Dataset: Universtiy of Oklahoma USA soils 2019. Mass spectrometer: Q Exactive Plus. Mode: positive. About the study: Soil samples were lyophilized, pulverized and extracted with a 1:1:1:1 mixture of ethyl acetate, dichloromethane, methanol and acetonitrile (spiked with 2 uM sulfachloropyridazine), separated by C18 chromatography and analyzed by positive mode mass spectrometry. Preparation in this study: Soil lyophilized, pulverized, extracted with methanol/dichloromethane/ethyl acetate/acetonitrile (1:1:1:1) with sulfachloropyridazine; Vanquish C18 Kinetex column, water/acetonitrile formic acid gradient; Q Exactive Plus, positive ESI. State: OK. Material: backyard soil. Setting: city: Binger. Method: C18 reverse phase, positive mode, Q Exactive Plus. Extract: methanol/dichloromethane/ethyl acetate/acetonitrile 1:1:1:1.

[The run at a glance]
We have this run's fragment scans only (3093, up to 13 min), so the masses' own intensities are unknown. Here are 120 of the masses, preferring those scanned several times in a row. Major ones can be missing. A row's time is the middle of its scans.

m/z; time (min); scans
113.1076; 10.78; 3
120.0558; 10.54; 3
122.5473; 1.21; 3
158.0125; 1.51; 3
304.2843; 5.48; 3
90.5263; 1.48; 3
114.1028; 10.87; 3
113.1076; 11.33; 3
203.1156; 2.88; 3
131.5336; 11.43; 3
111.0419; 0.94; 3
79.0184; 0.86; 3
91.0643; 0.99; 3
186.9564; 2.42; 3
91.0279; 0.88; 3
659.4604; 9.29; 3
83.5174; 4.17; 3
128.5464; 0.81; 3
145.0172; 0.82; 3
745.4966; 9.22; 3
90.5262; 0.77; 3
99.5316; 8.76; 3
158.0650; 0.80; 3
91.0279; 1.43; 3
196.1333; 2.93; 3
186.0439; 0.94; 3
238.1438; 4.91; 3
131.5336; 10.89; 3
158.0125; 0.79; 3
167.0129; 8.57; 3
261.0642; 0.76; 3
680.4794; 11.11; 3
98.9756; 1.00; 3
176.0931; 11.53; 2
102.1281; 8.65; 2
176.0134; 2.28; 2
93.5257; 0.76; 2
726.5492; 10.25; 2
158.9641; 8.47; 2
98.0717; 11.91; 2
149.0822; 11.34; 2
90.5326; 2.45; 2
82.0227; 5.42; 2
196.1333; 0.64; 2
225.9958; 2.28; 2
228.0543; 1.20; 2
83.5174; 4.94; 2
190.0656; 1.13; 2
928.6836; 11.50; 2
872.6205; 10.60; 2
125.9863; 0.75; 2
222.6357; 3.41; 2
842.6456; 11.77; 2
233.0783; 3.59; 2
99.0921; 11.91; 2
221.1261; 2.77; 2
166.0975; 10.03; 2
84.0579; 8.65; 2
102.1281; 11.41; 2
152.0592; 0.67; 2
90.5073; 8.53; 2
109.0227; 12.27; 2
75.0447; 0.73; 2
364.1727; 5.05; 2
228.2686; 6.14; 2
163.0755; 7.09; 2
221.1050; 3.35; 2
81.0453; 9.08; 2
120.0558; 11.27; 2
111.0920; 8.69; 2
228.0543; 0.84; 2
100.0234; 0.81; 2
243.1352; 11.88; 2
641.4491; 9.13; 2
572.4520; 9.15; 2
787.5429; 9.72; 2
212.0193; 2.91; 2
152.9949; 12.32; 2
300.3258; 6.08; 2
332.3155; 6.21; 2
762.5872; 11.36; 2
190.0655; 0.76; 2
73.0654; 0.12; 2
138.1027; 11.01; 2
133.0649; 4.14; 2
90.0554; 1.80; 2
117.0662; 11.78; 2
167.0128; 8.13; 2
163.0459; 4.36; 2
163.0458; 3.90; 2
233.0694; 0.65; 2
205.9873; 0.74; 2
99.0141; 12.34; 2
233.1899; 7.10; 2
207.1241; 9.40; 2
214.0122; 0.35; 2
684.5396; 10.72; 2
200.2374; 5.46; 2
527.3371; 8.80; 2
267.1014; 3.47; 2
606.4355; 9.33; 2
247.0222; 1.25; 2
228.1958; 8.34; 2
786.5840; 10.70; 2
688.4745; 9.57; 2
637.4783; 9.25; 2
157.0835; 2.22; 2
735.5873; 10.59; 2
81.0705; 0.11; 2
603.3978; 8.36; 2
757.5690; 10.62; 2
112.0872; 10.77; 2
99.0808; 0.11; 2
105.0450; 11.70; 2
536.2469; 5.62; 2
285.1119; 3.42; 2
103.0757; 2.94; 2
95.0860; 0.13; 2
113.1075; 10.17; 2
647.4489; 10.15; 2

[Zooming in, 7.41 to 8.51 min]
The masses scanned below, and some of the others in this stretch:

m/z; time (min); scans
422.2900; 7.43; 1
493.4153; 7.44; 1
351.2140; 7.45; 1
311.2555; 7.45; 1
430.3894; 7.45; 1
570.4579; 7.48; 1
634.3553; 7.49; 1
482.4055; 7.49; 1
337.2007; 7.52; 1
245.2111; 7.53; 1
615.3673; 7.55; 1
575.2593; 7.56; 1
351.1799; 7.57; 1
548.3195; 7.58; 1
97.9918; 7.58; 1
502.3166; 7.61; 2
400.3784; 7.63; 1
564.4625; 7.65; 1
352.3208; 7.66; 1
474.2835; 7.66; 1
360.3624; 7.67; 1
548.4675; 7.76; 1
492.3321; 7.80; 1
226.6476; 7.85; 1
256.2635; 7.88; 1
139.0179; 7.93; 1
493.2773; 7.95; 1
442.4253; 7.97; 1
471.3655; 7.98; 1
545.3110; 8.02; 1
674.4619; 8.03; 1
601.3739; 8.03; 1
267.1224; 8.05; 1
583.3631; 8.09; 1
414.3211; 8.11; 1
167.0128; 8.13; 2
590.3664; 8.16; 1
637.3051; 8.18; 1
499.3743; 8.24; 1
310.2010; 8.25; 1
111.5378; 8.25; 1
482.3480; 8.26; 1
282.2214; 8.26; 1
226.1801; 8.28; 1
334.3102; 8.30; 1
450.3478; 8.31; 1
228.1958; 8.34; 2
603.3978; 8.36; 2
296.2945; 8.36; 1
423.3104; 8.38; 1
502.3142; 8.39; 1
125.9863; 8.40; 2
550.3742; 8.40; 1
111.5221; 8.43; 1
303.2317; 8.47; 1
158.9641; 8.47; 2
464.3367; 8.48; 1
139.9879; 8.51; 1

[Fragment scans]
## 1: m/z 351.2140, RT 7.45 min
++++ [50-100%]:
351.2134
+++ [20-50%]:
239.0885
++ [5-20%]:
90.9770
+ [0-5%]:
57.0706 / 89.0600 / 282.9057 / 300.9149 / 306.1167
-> By mass alone: 89.0600 C4H9O2+, 57.0706 C4H9+. Formula: undetermined. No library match.

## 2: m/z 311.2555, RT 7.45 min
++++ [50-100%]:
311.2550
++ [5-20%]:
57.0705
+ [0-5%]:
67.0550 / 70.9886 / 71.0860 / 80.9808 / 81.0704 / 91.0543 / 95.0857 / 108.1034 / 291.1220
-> By mass alone: 95.0857 C7H11+, 91.0543 C7H7+, 81.0704 C6H9+, 71.0860 C5H11+, 67.0550 C5H7+, 57.0705 C4H9+. Formula: undetermined. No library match.

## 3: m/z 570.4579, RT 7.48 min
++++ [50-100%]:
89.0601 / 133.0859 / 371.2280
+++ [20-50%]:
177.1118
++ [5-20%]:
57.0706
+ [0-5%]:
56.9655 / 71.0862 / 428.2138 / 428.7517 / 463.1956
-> Likely formula C29H60O9 ([M+NH4]+, ion C29H64NO9+). Class: Organooxygen compounds.
Peak formulas, by exact mass:
- 57.0706 C4H9+
- 89.0601 C4H9O2+
- 133.0859 C6H13O3+
- 177.1118 C8H17O4+
- 371.2280 C16H35O9+
Ranked candidates for C29H60O9 [M+NH4]+:
- CCCCCCCCCCCC(C)OCCOCCOCCOCCOCCOCCOCCOCCO 0.26
- CCCCCCCCCCCCCOCCOCCOCCOCCOCCOCCOCCOCCO 0.14
- CCCCCCCCCCC(CC)OCCOCCOCCOCCOCCOCCOCCOCCO (in silico) 0.04
- CCCCCCC(CCCCCC)OCCOCCOCCOCCOCCOCCOCCOCCO (in silico) 0.03
- not listed 0.53

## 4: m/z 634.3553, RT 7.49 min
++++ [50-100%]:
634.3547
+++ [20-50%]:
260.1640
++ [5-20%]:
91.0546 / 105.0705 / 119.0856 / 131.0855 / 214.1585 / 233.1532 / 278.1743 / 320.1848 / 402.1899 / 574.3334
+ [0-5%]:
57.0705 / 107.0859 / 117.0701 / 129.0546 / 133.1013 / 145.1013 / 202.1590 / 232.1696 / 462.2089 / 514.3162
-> Tentative composition C30H48N7O8+. The call may need more than this one scan.
Peak formulas, by exact mass:
- 57.0705 C4H9+
- 91.0546 C7H7+
- 105.0705 C8H9+
- 107.0859 C8H11+
- 117.0701 C9H9+
- 119.0856 C9H11+
- 129.0546 C6H9O3+
- 131.0855 C10H11+
- 133.1013 C10H13+
- 145.1013 C11H13+
- 202.1590 C14H20N+
- 214.1585 C15H20N+
- 232.1696 C15H22NO+
- 233.1532 C15H21O2+
- 462.2089 C20H28N7O6+
- 574.3334 C28H44N7O6+ (loss of C2H4O2)
- 634.3547 C30H48N7O8+ (precursor)

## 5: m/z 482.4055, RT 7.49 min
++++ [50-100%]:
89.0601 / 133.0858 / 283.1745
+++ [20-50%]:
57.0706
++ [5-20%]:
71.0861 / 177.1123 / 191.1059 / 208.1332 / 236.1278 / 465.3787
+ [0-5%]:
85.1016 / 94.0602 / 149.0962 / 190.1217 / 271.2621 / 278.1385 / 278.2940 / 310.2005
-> Likely formula C25H52O7 ([M+NH4]+, ion C25H56NO7+). Class: Organooxygen compounds.
Peak formulas, by exact mass:
- 57.0706 C4H9+
- 71.0861 C5H11+
- 85.1016 C6H13+
- 191.1059 C12H15O2+
- 208.1332 C12H18NO2+
- 283.1745 C12H27O7+
- 465.3787 C25H53O7+ (loss of NH3)
Ranked candidates for C25H52O7 [M+NH4]+:
- CCCCCCCCCCCCCOCCOCCOCCOCCOCCOCCO 0.28
- CCCCCCCCCCCC(C)OCCOCCOCCOCCOCCOCCO (in silico) 0.06
- not listed 0.66

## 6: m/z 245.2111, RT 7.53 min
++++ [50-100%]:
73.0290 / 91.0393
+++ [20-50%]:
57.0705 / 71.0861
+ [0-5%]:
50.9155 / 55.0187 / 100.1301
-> Likely formula C14H28O3 ([M+H]+, ion C14H29O3+).
Peak formulas, by exact mass:
- 57.0705 C4H9+
- 71.0861 C5H11+
- 73.0290 C3H5O2+
- 91.0393 C3H7O3+
Ranked candidates for C14H28O3 [M+H]+:
- undecyl 3-hydroxypropanoate, CCCCCCCCCCCOC(=O)CCO 0.31
- not listed 0.69

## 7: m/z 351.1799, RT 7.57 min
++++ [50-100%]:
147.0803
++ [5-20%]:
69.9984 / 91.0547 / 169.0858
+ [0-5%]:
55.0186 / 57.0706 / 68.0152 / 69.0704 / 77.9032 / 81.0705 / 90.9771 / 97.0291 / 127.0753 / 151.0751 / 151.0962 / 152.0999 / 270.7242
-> The ion is C19H27O6+.
Peak formulas, by exact mass:
- 55.0186 C3H3O+
- 91.0547 C7H7+
- 147.0803 C10H11O+
- 169.0858 C9H13O3+

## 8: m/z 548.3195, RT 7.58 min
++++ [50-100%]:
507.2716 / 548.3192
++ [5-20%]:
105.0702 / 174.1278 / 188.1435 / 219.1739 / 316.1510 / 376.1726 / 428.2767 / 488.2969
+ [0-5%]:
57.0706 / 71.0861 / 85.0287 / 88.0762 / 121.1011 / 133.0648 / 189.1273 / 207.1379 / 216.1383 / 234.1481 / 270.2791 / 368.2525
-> Tentative composition C28H47NNaO8+. This scan alone may not settle the call.

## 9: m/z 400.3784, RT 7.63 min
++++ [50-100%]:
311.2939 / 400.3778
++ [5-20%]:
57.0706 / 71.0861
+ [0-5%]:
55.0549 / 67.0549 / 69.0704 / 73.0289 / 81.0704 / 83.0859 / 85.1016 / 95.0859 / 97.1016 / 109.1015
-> Likely formula C24H50NO3 ([M]+, ion C24H50NO3+).
Peak formulas, by exact mass:
- 57.0706 C4H9+
- 71.0861 C5H11+
- 311.2939 C20H39O2+ (loss of C4H11NO)
- 400.3778 C24H50NO3+ (precursor)
Ranked candidates for C24H50NO3 [M]+:
- 2-hydroxyethyl-dimethyl-(2-octadecanoyloxyethyl)azanium, CCCCCCCCCCCCCCCCCC(=O)OCC[N+](C)(C)CCO 0.49
- not listed 0.51

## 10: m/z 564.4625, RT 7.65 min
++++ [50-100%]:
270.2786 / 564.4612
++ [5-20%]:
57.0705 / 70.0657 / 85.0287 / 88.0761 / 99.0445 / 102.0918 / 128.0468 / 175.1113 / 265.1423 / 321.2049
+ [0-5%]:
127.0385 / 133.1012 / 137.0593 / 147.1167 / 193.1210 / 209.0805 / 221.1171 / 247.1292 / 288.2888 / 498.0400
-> Formula candidates: C34H62NO5+, score 0.81. Under C34H62NO5+: assigned ions: 321.2049 C19H29O4+, 270.2786 C17H36NO+, 265.1423 C15H21O4+, 209.0805 C11H13O4+, 175.1113 C12H15O+, 99.0445 C5H7O2+, 85.0287 C4H5O2+, 57.0705 C4H9+. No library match.

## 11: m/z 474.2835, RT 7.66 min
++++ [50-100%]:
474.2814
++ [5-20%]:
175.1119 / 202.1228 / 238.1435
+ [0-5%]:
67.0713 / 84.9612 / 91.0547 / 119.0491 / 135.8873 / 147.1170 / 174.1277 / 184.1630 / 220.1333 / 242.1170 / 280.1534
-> Tentative composition C25H41NNaO6+.
Peak formulas, by exact mass:
- 91.0547 C7H7+
- 119.0491 C8H7O+
- 147.1170 C11H15+
- 174.1277 C12H16N+
- 175.1119 C12H15O+
- 202.1228 C13H16NO+
- 220.1333 C13H18NO2+
- 474.2814 C25H41NNaO6+ (precursor)

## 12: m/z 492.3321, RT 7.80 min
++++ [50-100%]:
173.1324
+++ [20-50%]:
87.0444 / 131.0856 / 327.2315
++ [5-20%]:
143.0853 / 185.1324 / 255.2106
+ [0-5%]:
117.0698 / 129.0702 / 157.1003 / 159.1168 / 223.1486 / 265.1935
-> Likely formula C28H42O6 ([M+NH4]+, ion C28H46NO6+).
Peak formulas, by exact mass:
- 87.0444 C4H7O2+
- 131.0856 C10H11+
- 143.0853 C11H11+
- 173.1324 C13H17+
- 185.1324 C14H17+
- 255.2106 C19H27+
- 327.2315 C22H31O2+
Ranked candidates for C28H42O6 [M+NH4]+:
- CC(=O)OCCOCCOCCOC(=O)C1(C)CCCC2(C)c3ccc(C(C)C)cc3CCC12 (in silico) 0.21
- not listed 0.79

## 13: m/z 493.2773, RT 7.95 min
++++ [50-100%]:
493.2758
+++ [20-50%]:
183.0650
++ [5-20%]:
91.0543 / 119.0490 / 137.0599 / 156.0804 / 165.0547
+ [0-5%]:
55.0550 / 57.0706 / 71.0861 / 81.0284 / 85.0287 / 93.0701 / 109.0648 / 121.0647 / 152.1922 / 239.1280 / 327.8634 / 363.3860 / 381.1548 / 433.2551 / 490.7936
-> Likely formula C25H42O8 ([M+Na]+, ion C25H42NaO8+).
Peak formulas, by exact mass:
- 55.0550 C4H7+
- 57.0706 C4H9+
- 71.0861 C5H11+
- 85.0287 C4H5O2+
- 91.0543 C7H7+
- 93.0701 C7H9+
- 109.0648 C7H9O+
- 119.0490 C8H7O+
- 121.0647 C8H9O+
- 137.0599 C8H9O2+
- 165.0547 C9H9O3+
- 183.0650 C9H11O4+
- 239.1280 C13H19O4+
- 381.1548 C17H26NaO8+
- 433.2551 C23H38NaO6+ (loss of C2H4O2)
- 493.2758 C25H42NaO8+ (precursor)

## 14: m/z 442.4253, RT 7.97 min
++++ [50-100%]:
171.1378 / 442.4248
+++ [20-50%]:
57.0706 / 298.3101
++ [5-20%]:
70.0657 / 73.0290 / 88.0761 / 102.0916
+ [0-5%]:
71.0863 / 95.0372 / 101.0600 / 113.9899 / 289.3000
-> The ion is C27H56NO3+. Class: Fatty Acyls.
Peak formulas, by exact mass:
- 57.0706 C4H9+
- 70.0657 C4H8N+
- 73.0290 C3H5O2+
- 88.0761 C4H10NO+
- 102.0916 C5H12NO+
- 171.1378 C10H19O2+
- 298.3101 C19H40NO+
- 442.4248 C27H56NO3+ (precursor)

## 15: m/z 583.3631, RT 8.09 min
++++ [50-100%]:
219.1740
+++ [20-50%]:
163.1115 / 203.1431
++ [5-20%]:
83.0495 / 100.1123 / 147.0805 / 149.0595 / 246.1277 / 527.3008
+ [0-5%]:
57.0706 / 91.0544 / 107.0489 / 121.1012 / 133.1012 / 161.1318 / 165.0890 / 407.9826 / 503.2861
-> Tentative composition C35H51O7+.
Peak formulas, by exact mass:
- 83.0495 C5H7O+
- 147.0805 C10H11O+
- 149.0595 C9H9O2+
- 163.1115 C11H15O+
- 203.1431 C14H19O+
- 219.1740 C15H23O+
- 527.3008 C31H43O7+ (loss of C4H8)
Ranked candidates for C35H50O7 [M+H]+:
- CC(C)(C)c1cc(CCC(=O)OC(=O)OC(=O)CCc2cc(C(C)(C)C)c(O)c(C(C)(C)C)c2)cc(C(C)(C)C)c1O 0.12
- not listed 0.88

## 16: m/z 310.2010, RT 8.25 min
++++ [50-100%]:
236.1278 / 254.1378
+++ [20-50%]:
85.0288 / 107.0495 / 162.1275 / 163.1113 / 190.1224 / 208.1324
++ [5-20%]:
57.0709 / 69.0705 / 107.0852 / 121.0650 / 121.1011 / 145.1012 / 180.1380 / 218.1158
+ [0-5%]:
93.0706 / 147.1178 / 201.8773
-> The ion is C17H28NO4+.
Peak formulas, by exact mass:
- 57.0709 C4H9+
- 69.0705 C5H9+
- 85.0288 C4H5O2+
- 93.0706 C7H9+
- 107.0495 C7H7O+
- 107.0852 C8H11+
- 121.0650 C8H9O+
- 121.1011 C9H13+
- 145.1012 C11H13+
- 147.1178 C11H15+
- 162.1275 C11H16N+
- 163.1113 C11H15O+
- 180.1380 C11H18NO+
- 190.1224 C12H16NO+
- 208.1324 C12H18NO2+
- 236.1278 C13H18NO3+ (loss of C4H10O)
- 254.1378 C13H20NO4+ (loss of C4H8)

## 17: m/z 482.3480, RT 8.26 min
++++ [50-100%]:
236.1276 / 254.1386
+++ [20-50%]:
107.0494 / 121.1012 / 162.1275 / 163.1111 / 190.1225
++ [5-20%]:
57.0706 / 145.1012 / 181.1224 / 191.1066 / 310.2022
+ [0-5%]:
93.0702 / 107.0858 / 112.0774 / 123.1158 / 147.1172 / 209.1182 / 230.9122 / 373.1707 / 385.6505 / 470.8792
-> Tentative composition C27H48NO6+.
Peak formulas, by exact mass:
- 57.0706 C4H9+
- 93.0702 C7H9+
- 107.0494 C7H7O+
- 121.1012 C9H13+
- 145.1012 C11H13+
- 162.1275 C11H16N+
- 163.1111 C11H15O+
- 181.1224 C11H17O2+
- 190.1225 C12H16NO+
- 191.1066 C12H15O2+
- 209.1182 C12H17O3+
- 236.1276 C13H18NO3+
- 254.1386 C13H20NO4+
- 310.2022 C17H28NO4+

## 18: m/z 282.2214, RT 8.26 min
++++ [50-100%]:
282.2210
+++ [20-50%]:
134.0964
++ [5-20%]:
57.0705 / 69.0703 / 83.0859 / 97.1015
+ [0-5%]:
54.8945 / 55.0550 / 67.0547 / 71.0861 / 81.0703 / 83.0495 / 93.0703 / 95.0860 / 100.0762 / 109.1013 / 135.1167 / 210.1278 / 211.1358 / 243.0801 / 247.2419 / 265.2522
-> The ion is C20H28N+.
Peak formulas, by exact mass:
- 55.0550 C4H7+
- 57.0705 C4H9+
- 67.0547 C5H7+
- 69.0703 C5H9+
- 71.0861 C5H11+
- 81.0703 C6H9+
- 83.0859 C6H11+
- 93.0703 C7H9+
- 95.0860 C7H11+
- 97.1015 C7H13+
- 109.1013 C8H13+
- 134.0964 C9H12N+
- 210.1278 C15H16N+ (loss of C5H12)
- 211.1358 C15H17N+•
- 282.2210 C20H28N+ (precursor)
Ranked candidates for C20H27N [M+H]+:
- DBDPA, CC(C)(C)c1ccc(Nc2ccc(C(C)(C)C)cc2)cc1 0.10
- N-phenyl-4-(2,4,4-trimethylpentan-2-yl)aniline, CC(C)(C)CC(C)(C)c1ccc(Nc2ccccc2)cc1 0.05
- not listed 0.85

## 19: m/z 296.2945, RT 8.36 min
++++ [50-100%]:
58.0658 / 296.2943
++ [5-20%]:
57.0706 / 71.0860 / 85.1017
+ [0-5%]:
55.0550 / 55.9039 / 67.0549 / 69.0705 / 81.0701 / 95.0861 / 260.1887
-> The ion is C19H38NO+.
Peak formulas, by exact mass:
- 57.0706 C4H9+
- 58.0658 C3H8N+
- 71.0860 C5H11+
- 81.0701 C6H9+
- 85.1017 C6H13+
- 296.2943 C19H38NO+ (precursor)

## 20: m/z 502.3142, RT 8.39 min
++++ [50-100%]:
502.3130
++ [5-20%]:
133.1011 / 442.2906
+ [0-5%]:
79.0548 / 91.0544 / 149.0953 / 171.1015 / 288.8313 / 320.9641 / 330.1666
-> [M+NH4]+ of C29H40O6; best candidate, uncertain: CCCc1ccc(C2OC(C(O)CO)C3OC(c4ccc(CCC)cc4)OC(CCC)C3O2)cc1.
Peak formulas, by exact mass:
- 79.0548 C6H7+
- 91.0544 C7H7+
- 133.1011 C10H13+
- 149.0953 C10H13O+
- 171.1015 C9H15O3+
- 502.3130 C29H44NO6+ (precursor)

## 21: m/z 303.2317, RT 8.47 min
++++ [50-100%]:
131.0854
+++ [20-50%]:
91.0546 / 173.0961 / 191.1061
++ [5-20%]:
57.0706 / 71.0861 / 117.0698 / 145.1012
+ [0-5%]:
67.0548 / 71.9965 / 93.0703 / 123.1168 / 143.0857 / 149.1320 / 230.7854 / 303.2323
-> The ion is C20H31O2+.
Peak formulas, by exact mass:
- 57.0706 C4H9+
- 71.0861 C5H11+
- 91.0546 C7H7+
- 93.0703 C7H9+
- 117.0698 C9H9+
- 123.1168 C9H15+
- 131.0854 C10H11+
- 145.1012 C11H13+
- 149.1320 C11H17+
- 173.0961 C12H13O+
- 191.1061 C12H15O2+
- 303.2323 C20H31O2+ (precursor)

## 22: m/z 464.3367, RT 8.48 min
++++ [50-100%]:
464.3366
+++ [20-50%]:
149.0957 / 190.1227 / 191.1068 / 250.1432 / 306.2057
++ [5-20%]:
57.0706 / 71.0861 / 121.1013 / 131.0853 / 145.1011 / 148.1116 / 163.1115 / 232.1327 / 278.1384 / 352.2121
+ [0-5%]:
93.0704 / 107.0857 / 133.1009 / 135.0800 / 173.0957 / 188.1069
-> Tentative composition C27H46NO5+.
Peak formulas, by exact mass:
- 57.0706 C4H9+
- 71.0861 C5H11+
- 93.0704 C7H9+
- 107.0857 C8H11+
- 121.1013 C9H13+
- 131.0853 C10H11+
- 133.1009 C10H13+
- 135.0800 C9H11O+
- 145.1011 C11H13+
- 148.1116 C10H14N+
- 149.0957 C10H13O+
- 163.1115 C11H15O+
- 173.0957 C12H13O+
- 188.1069 C12H14NO+
- 190.1227 C12H16NO+
- 191.1068 C12H15O2+
- 232.1327 C14H18NO2+
- 250.1432 C14H20NO3+
- 278.1384 C15H20NO4+
- 306.2057 C18H28NO3+
- 352.2121 C19H30NO5+
- 464.3366 C27H46NO5+ (precursor)

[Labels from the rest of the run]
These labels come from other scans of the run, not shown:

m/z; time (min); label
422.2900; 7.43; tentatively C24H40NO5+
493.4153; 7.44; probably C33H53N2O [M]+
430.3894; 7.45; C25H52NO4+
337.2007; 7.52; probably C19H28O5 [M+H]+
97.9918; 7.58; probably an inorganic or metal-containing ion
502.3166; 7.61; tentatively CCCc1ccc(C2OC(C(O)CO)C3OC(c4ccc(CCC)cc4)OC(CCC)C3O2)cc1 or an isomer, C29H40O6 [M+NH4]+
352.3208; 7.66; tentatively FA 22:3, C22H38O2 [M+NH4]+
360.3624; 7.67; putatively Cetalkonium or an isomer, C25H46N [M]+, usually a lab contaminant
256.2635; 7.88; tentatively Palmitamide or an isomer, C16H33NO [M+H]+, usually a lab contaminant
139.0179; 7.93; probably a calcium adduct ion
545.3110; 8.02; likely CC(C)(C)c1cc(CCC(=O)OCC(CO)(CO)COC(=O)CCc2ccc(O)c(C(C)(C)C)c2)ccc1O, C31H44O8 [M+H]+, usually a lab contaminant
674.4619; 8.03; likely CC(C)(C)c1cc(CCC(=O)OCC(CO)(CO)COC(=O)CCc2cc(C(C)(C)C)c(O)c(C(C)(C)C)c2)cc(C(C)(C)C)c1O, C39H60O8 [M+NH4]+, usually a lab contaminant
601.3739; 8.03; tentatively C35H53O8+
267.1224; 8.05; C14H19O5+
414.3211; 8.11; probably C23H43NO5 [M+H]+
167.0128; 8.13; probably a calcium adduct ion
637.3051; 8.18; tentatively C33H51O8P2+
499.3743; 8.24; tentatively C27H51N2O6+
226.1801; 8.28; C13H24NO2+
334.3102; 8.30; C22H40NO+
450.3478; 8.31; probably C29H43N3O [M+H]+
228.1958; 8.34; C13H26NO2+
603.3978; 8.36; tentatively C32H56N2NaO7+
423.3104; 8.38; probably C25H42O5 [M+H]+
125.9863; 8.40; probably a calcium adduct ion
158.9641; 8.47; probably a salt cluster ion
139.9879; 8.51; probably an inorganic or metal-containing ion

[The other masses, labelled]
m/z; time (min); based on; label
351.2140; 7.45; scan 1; unlabelled
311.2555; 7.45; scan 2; unlabelled
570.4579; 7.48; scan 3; probably C29H60O9 [M+NH4]+
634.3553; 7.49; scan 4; tentatively C30H48N7O8+
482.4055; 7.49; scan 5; probably C25H52O7 [M+NH4]+
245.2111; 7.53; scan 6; probably C14H28O3 [M+H]+
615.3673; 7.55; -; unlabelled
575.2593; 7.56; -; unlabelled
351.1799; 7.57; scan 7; C19H27O6+
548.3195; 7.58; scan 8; tentatively C28H47NNaO8+
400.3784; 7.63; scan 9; probably C24H50NO3 [M]+
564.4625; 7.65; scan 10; unlabelled
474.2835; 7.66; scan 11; tentatively C25H41NNaO6+
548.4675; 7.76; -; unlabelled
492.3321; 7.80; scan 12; probably C28H42O6 [M+NH4]+
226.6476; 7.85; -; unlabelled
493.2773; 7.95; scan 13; probably C25H42O8 [M+Na]+
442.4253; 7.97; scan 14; C27H56NO3+
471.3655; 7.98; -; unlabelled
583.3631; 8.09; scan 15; tentatively C35H51O7+
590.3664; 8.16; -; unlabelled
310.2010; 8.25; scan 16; C17H28NO4+
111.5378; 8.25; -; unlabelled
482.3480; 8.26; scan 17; tentatively C27H48NO6+
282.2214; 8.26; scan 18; C20H28N+
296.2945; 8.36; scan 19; C19H38NO+
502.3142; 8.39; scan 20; tentatively CCCc1ccc(C2OC(C(O)CO)C3OC(c4ccc(CCC)cc4)OC(CCC)C3O2)cc1, C29H40O6 [M+NH4]+
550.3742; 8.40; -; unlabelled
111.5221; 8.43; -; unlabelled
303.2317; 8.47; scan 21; C20H31O2+
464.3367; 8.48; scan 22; tentatively C27H46NO5+